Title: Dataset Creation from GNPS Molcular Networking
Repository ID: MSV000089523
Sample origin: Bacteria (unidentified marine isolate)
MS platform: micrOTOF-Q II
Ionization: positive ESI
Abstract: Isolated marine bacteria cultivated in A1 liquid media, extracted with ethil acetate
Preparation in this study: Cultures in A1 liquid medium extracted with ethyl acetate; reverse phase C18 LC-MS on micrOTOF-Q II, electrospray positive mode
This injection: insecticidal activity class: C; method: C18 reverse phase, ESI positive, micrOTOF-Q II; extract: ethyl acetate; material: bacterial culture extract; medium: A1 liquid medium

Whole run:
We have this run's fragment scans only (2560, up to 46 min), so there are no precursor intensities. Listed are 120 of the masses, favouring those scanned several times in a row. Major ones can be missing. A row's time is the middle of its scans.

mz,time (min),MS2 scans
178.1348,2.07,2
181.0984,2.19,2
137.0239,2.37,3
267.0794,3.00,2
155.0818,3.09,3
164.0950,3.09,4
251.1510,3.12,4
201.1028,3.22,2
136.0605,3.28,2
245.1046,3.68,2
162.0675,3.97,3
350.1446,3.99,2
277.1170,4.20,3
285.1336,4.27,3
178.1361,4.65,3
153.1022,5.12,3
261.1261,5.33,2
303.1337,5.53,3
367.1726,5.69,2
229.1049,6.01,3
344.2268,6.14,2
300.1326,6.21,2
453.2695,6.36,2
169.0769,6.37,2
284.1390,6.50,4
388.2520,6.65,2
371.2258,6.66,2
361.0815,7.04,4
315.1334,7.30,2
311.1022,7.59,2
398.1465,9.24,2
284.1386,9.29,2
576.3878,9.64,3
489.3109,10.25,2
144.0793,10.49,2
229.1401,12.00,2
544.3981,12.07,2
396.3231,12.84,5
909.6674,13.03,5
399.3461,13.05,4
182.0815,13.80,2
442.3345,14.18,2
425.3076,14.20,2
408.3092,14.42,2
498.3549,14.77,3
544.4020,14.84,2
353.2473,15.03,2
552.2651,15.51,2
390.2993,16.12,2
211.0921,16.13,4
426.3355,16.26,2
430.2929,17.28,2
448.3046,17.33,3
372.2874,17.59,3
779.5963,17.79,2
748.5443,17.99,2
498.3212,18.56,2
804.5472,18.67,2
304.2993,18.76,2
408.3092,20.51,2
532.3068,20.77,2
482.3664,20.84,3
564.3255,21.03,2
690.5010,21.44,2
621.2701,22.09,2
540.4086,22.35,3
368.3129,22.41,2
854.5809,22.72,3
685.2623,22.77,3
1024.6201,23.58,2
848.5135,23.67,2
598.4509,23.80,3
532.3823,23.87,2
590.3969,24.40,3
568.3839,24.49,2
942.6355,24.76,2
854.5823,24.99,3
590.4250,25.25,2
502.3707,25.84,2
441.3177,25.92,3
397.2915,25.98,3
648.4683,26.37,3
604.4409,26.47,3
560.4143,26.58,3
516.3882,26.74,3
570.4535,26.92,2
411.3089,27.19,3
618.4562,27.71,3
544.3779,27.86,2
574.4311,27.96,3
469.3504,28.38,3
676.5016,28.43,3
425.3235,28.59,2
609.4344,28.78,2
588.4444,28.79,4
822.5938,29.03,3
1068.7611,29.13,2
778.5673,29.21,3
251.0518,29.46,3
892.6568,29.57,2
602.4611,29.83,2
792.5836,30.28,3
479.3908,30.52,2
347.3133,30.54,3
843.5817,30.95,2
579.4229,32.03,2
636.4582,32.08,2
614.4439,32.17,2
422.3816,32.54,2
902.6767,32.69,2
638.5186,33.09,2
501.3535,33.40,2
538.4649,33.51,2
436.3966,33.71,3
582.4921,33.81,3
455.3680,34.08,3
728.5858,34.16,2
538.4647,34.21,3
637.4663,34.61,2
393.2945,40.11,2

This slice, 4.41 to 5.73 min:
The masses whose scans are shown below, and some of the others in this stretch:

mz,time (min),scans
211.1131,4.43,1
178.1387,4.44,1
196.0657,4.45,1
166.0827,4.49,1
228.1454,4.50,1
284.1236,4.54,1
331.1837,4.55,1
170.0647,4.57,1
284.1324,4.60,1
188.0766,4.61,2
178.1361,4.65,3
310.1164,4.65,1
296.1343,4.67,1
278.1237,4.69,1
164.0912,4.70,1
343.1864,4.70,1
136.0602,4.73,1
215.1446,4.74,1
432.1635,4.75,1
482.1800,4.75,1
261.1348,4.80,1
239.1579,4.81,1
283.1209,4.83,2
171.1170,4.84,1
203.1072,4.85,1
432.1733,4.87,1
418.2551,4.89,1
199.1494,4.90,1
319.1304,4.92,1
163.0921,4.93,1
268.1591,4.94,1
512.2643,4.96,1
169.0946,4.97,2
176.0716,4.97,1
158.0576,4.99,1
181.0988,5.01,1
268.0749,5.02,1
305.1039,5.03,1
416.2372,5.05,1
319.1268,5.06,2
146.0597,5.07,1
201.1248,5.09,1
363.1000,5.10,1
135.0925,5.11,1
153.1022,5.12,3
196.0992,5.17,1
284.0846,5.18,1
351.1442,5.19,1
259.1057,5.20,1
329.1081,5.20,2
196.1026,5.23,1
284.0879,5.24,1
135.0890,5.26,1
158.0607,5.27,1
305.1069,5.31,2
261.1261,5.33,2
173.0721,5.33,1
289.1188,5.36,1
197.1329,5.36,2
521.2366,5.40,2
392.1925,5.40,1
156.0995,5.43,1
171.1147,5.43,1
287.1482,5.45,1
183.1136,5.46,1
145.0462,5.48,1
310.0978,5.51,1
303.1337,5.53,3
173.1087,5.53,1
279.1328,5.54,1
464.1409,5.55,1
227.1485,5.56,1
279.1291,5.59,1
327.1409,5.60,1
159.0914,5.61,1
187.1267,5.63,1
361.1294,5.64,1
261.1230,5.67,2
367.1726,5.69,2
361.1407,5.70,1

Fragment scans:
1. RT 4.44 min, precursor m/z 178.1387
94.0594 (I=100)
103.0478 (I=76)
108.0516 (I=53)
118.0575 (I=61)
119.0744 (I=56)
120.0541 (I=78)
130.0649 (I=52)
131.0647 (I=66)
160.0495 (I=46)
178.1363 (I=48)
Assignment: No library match. No confident formula.

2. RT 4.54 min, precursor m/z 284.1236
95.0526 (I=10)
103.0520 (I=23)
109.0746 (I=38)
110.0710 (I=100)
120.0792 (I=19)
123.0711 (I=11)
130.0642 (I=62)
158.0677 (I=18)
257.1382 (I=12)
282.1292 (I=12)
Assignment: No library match. Formula candidates: C12H18N3O5+ 0.23.

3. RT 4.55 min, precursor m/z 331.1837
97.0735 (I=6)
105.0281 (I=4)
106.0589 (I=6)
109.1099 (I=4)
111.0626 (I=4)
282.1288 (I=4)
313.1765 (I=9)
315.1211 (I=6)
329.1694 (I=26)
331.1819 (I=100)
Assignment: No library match. No confident formula.

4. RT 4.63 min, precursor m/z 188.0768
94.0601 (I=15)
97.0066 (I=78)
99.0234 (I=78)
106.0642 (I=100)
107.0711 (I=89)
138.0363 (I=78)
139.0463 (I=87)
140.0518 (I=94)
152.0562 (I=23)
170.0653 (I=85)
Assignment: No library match. No confident formula. Precursor loses H2O to 170.0653, 2 H2O to 152.0562.

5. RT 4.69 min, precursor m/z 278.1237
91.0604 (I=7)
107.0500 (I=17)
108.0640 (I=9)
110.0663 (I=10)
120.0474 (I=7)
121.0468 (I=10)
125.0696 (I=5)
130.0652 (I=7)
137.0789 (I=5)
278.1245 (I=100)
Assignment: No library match. No confident formula. Fragments with one fitting formula: 108.0640 C3H10NO3+.

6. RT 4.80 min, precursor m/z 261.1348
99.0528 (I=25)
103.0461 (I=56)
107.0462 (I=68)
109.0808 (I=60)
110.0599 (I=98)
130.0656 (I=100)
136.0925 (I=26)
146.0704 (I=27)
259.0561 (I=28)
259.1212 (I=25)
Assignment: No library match. Formula candidates: C13H17N4O2+ 0.14.

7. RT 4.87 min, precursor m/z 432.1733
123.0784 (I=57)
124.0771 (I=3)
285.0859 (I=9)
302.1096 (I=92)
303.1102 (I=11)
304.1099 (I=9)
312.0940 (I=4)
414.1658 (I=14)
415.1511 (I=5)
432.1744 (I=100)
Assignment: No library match. Formula candidates: C19H27N3NaO7+ 0.25; C21H26N3O7+ 0.14.

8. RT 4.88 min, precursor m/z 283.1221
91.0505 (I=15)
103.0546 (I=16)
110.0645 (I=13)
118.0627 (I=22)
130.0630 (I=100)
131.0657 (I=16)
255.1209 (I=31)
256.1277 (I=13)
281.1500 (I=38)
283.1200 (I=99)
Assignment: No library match. No confident formula.

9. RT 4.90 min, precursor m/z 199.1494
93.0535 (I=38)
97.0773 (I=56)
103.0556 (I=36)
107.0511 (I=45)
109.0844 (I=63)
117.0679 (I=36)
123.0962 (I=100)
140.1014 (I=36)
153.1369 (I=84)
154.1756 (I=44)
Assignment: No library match. No confident formula.

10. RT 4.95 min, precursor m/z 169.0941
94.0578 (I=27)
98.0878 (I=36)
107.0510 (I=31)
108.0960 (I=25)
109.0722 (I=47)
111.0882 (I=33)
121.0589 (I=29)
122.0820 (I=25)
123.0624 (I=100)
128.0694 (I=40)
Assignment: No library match. No confident formula. Precursor loses C2H4O2 to 109.0722.

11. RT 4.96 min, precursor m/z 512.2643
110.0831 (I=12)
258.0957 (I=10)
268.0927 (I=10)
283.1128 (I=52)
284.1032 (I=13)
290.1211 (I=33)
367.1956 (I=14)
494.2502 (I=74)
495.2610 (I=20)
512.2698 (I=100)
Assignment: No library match. No confident formula. Precursor loses H2O to 494.2502.

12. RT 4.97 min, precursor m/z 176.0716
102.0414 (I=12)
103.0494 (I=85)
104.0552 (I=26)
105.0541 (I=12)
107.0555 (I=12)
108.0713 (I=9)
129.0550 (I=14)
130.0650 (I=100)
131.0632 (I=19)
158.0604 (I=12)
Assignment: Ion formula C10H10NO2+; adduct and structure open. This scan alone may not settle the call. Some main peaks are unassigned, so the spectrum may be mixed.

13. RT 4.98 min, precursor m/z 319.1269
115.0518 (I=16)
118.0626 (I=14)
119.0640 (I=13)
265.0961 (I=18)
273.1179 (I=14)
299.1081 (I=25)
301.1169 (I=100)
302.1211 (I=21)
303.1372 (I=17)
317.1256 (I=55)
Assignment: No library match. No confident formula. Precursor loses H2O to 301.1169, CH2O2 to 273.1179, 3 H2O to 265.0961.

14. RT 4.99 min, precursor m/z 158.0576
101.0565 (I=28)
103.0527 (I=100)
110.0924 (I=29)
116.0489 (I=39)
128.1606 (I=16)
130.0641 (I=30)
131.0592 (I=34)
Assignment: Tentative composition C8H9NNaO+. Another ion of the same compound would help confirm this.
Peak assignments:
  116.0489: C8H6N+

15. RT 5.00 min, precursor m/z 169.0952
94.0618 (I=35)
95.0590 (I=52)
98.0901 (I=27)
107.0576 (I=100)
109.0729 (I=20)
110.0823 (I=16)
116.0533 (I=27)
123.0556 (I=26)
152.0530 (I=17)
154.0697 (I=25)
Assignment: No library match. No confident formula. Precursor loses C2H4O2 to 109.0729, C2H5NO2 to 94.0618.

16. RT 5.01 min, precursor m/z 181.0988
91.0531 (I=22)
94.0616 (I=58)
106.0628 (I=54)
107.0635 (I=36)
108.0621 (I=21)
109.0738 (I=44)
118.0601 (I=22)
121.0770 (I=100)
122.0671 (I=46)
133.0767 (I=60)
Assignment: Tentative composition C9H13N2O2+. Some main peaks are unassigned, so the spectrum may be mixed.

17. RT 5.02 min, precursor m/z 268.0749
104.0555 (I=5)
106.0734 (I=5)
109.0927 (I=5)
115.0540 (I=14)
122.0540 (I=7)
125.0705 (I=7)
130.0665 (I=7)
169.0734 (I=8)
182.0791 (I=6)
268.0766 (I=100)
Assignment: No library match. Formula candidates: C11H14N3O3S+ 0.46.

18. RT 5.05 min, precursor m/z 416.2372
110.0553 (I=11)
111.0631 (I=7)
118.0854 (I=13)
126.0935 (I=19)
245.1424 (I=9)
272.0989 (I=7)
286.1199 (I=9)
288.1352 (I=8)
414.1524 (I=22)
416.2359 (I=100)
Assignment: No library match. No confident formula. Fragments with one fitting formula: 118.0854 C5H12NO2+.

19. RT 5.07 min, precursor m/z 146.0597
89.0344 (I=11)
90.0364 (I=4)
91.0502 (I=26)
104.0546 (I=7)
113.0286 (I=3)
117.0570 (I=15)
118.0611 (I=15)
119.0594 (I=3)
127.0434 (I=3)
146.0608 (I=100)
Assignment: Ion formula C9H8NO+; adduct and structure open. This scan alone may not settle the call.

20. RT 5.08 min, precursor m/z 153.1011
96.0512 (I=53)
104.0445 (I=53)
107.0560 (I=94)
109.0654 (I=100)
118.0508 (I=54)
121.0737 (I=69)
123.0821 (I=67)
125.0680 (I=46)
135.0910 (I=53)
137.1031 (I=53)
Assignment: Ion formula C8H13N2O+; adduct and structure open. This scan alone may not settle the call. Some main peaks are unassigned, so the spectrum may be mixed.

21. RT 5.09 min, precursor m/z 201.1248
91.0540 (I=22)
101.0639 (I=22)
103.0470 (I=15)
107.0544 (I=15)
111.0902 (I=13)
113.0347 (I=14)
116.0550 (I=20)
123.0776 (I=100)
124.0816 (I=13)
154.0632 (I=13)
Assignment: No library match. Formula candidates: C9H17N2O3+ 0.11. Precursor loses C6H6 to 123.0776.

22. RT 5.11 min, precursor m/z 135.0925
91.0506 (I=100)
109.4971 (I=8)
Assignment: Tentative composition C8H11N2+. Another ion of the same compound would help confirm this. Some main peaks are unassigned, so the spectrum may be mixed.

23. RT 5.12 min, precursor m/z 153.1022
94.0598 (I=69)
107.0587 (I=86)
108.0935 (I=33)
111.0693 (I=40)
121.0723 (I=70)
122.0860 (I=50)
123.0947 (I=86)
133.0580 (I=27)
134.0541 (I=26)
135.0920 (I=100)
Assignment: C8H13N2O+; most likely C8H12N2O as [M+H]+. No structure assigned.

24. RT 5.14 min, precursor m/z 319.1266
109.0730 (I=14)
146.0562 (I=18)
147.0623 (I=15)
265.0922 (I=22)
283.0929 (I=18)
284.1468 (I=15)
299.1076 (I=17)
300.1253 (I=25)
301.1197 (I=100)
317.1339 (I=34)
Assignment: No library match. No confident formula. Precursor loses 3 H2O to 265.0922.

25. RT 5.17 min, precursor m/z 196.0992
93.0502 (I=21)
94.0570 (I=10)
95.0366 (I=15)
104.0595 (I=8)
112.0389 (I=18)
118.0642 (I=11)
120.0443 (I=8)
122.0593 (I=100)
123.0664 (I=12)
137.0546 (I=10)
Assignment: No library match. Formula candidates: C10H14NO3+ 0.22.

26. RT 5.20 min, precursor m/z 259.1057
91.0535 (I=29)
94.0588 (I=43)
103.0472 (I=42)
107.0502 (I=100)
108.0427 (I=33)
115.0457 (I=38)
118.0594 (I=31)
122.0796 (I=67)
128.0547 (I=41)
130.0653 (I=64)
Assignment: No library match. No confident formula. Fragments with one fitting formula: 122.0796 C4H12NO3+.

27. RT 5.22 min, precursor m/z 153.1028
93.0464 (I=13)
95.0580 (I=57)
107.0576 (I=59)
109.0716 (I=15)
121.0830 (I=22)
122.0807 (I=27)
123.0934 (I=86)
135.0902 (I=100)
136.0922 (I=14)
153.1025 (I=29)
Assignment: C8H13N2O+; most likely C8H12N2O as [M+H]+. No structure assigned. Some main peaks are unassigned, so the spectrum may be mixed.

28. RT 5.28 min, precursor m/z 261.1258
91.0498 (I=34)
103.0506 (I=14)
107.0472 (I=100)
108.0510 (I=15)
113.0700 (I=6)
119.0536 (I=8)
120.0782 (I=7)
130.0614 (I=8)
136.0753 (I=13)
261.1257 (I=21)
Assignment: [M+H]+ of C14H16N2O3; probably cyclo(tyrosyl-prolyl), O=C1NC(Cc2ccc(O)cc2)C(=O)N2CCCC12 or a near isomer.
Peak assignments:
  136.0753: C8H10NO+ (loss of C6H7NO2)
  113.0700: C5H9N2O+ (loss of C9H8O2)
  107.0472: C7H7O+ (loss of C7H10N2O2)
  103.0506: C3H7N2O2+ (loss of C11H10O)
  91.0498: C2H7N2O2+ (loss of C12H10O)

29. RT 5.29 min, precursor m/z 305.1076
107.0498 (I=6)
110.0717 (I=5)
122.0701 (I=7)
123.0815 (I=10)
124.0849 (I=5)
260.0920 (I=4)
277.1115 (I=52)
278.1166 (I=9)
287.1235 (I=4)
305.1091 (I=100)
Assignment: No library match. Formula candidates: C14H17N4O2S+ 0.47. Precursor loses CO to 277.1115. Fragments with one fitting formula: 123.0815 C8H11O+.

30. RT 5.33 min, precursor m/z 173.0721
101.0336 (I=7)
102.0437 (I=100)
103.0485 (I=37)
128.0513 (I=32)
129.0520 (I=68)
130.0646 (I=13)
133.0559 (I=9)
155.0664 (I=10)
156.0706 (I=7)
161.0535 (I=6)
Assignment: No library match. No confident formula. Precursor loses HNCO to 130.0646, CH3NO to 128.0513.

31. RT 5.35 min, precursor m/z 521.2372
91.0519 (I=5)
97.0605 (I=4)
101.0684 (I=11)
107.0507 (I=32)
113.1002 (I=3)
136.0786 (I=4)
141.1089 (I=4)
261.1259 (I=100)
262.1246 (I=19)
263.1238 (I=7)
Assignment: Ion formula C28H33N4O6+; adduct and structure open. This scan alone may not settle the call.
Peak assignments:
  262.1246: C11H20NO6+
  261.1259: C19H17O+
  91.0519: C7H7+

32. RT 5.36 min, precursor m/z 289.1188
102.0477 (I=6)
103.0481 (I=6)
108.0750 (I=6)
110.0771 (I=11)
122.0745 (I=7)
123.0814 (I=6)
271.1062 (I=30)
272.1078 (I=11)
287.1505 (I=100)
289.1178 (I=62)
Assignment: Ion formula C15H17N2O4+; adduct and structure open. This scan alone may not settle the call.

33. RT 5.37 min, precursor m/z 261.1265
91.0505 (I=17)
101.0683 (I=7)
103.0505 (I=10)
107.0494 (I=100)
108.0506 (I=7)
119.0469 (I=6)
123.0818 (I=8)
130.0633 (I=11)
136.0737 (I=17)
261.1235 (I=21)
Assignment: [M+H]+ of C14H16N2O3: cyclo(tyrosyl-prolyl), O=C1NC(Cc2ccc(O)cc2)C(=O)N2CCCC12, or an isomer much like it. Likely class: Carboxylic acids and derivatives.
Peak assignments:
  261.1235: C14H17N2O3+ precursor
  136.0737: C8H10NO+ (loss of C6H7NO2)
  130.0633: C9H8N+ (loss of C5H9NO3)
  119.0469: C8H7O+ (loss of C6H10N2O2)
  107.0494: C7H7O+ (loss of C7H10N2O2)
  103.0505: C3H7N2O2+ (loss of C11H10O)
  91.0505: C2H7N2O2+ (loss of C12H10O)

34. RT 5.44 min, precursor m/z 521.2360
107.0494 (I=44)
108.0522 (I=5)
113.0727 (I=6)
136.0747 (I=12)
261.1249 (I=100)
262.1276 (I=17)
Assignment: Ion formula C28H33N4O6+; adduct and structure open. This scan alone may not settle the call.
Peak assignments:
  136.0747: C8H10NO+
  107.0494: C7H7O+

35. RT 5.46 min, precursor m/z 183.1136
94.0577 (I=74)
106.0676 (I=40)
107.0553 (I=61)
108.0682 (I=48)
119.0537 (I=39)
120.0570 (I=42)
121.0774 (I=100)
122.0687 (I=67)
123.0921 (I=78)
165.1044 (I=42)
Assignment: Tentative composition C9H15N2O2+. Some main peaks are unassigned, so the spectrum may be mixed.

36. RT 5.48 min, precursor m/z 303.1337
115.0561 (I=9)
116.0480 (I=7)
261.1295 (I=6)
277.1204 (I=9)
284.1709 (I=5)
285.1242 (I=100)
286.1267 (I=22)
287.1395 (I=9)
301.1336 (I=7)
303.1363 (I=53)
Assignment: Tentative composition C16H19N2O4+.
Peak assignments:
  285.1242: C16H17N2O3+ (loss of H2O)
  116.0480: C8H6N+ (loss of C8H13NO4)

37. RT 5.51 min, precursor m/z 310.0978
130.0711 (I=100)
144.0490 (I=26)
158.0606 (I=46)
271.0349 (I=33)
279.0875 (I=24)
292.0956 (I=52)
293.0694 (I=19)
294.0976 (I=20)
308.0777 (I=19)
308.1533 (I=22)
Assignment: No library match. No confident formula. Precursor loses NH3 to 293.0694.

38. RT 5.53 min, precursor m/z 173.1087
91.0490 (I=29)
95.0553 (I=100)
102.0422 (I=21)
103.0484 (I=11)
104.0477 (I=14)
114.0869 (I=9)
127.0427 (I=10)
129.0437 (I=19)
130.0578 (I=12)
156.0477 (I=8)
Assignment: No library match. No confident formula.

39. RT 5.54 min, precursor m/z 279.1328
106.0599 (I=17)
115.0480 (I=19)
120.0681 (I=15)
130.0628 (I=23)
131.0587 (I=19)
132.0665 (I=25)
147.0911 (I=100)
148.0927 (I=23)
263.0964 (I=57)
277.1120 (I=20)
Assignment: Likely alpha-ribazole, Cc1cc2ncn(C3OC(CO)C(O)C3O)c2cc1C (C14H18N2O4, [M+H]+). This scan alone may not settle the call.
Ranked candidates for C14H18N2O4 [M+H]+:
  alpha-ribazole, Cc1cc2ncn(C3OC(CO)C(O)C3O)c2cc1C 0.76
  none of these 0.24
Peak assignments:
  147.0911: C9H11N2+ (piece *n1cnc2cc(C)c(C)cc21)
  132.0665: C5H10NO3+ (loss of C9H9NO)
  131.0587: C8H7N2+ (loss of C6H12O4)
  130.0628: C9H8N+ (loss of C5H11NO4)
  115.0480: C4H7N2O2+ (loss of C10H12O2)

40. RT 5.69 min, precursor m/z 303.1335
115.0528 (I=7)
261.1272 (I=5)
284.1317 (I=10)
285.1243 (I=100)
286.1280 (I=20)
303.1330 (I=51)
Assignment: C16H19N2O4+; most likely C16H18N2O4 as [M+H]+. No structure assigned. This scan alone may not settle the call.
Peak assignments:
  285.1243: C16H17N2O3+ (loss of H2O)
  115.0528: C9H7+ (loss of C7H12N2O4)

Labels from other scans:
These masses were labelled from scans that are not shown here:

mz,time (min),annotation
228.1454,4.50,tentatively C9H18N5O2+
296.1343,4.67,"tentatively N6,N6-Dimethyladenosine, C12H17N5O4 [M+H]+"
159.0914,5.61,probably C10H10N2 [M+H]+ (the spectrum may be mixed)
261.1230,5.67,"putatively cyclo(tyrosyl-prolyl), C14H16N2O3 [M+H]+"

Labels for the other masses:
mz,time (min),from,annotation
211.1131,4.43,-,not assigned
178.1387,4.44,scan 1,not assigned
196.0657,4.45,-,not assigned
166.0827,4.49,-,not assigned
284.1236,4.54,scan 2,not assigned
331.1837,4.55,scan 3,not assigned
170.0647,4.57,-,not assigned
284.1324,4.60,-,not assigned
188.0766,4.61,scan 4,not assigned
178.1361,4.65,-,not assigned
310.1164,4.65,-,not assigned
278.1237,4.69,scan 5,not assigned
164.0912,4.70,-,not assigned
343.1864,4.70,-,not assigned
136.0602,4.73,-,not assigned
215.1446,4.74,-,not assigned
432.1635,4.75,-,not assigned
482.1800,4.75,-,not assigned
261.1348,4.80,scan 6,not assigned
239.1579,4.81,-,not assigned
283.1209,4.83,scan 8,not assigned
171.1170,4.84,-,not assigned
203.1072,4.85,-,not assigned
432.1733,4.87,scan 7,not assigned
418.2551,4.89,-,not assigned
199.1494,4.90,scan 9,not assigned
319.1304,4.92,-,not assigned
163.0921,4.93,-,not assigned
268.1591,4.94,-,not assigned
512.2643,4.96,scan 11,not assigned
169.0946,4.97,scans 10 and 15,not assigned
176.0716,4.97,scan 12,probably C10H10NO2+ (the spectrum may be mixed)
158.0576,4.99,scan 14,tentatively C8H9NNaO+
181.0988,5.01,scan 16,tentatively C9H13N2O2+ (the spectrum may be mixed)
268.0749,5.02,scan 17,not assigned
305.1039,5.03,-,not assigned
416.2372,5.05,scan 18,not assigned
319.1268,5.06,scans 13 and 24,not assigned
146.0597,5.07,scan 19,probably C9H8NO+
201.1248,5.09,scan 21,not assigned
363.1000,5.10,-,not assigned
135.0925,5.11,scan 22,tentatively C8H11N2+ (the spectrum may be mixed)
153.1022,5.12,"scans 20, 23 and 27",probably C8H12N2O [M+H]+
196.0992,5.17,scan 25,not assigned
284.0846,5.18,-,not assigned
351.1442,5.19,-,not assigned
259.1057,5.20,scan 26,not assigned
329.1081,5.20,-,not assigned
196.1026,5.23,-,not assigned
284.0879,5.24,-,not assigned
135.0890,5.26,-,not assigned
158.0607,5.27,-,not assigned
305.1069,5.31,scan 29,not assigned
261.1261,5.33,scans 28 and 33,"likely cyclo(tyrosyl-prolyl) or an isomer, C14H16N2O3 [M+H]+"
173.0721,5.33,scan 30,not assigned
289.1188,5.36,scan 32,probably C15H17N2O4+
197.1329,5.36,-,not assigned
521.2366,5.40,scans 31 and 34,probably C28H33N4O6+
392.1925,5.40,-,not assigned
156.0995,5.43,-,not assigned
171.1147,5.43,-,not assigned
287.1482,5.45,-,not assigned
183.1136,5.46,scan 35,tentatively C9H15N2O2+ (the spectrum may be mixed)
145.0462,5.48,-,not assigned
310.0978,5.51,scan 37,not assigned
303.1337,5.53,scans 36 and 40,probably C16H18N2O4 [M+H]+
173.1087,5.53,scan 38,not assigned
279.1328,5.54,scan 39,"likely alpha-ribazole, C14H18N2O4 [M+H]+"
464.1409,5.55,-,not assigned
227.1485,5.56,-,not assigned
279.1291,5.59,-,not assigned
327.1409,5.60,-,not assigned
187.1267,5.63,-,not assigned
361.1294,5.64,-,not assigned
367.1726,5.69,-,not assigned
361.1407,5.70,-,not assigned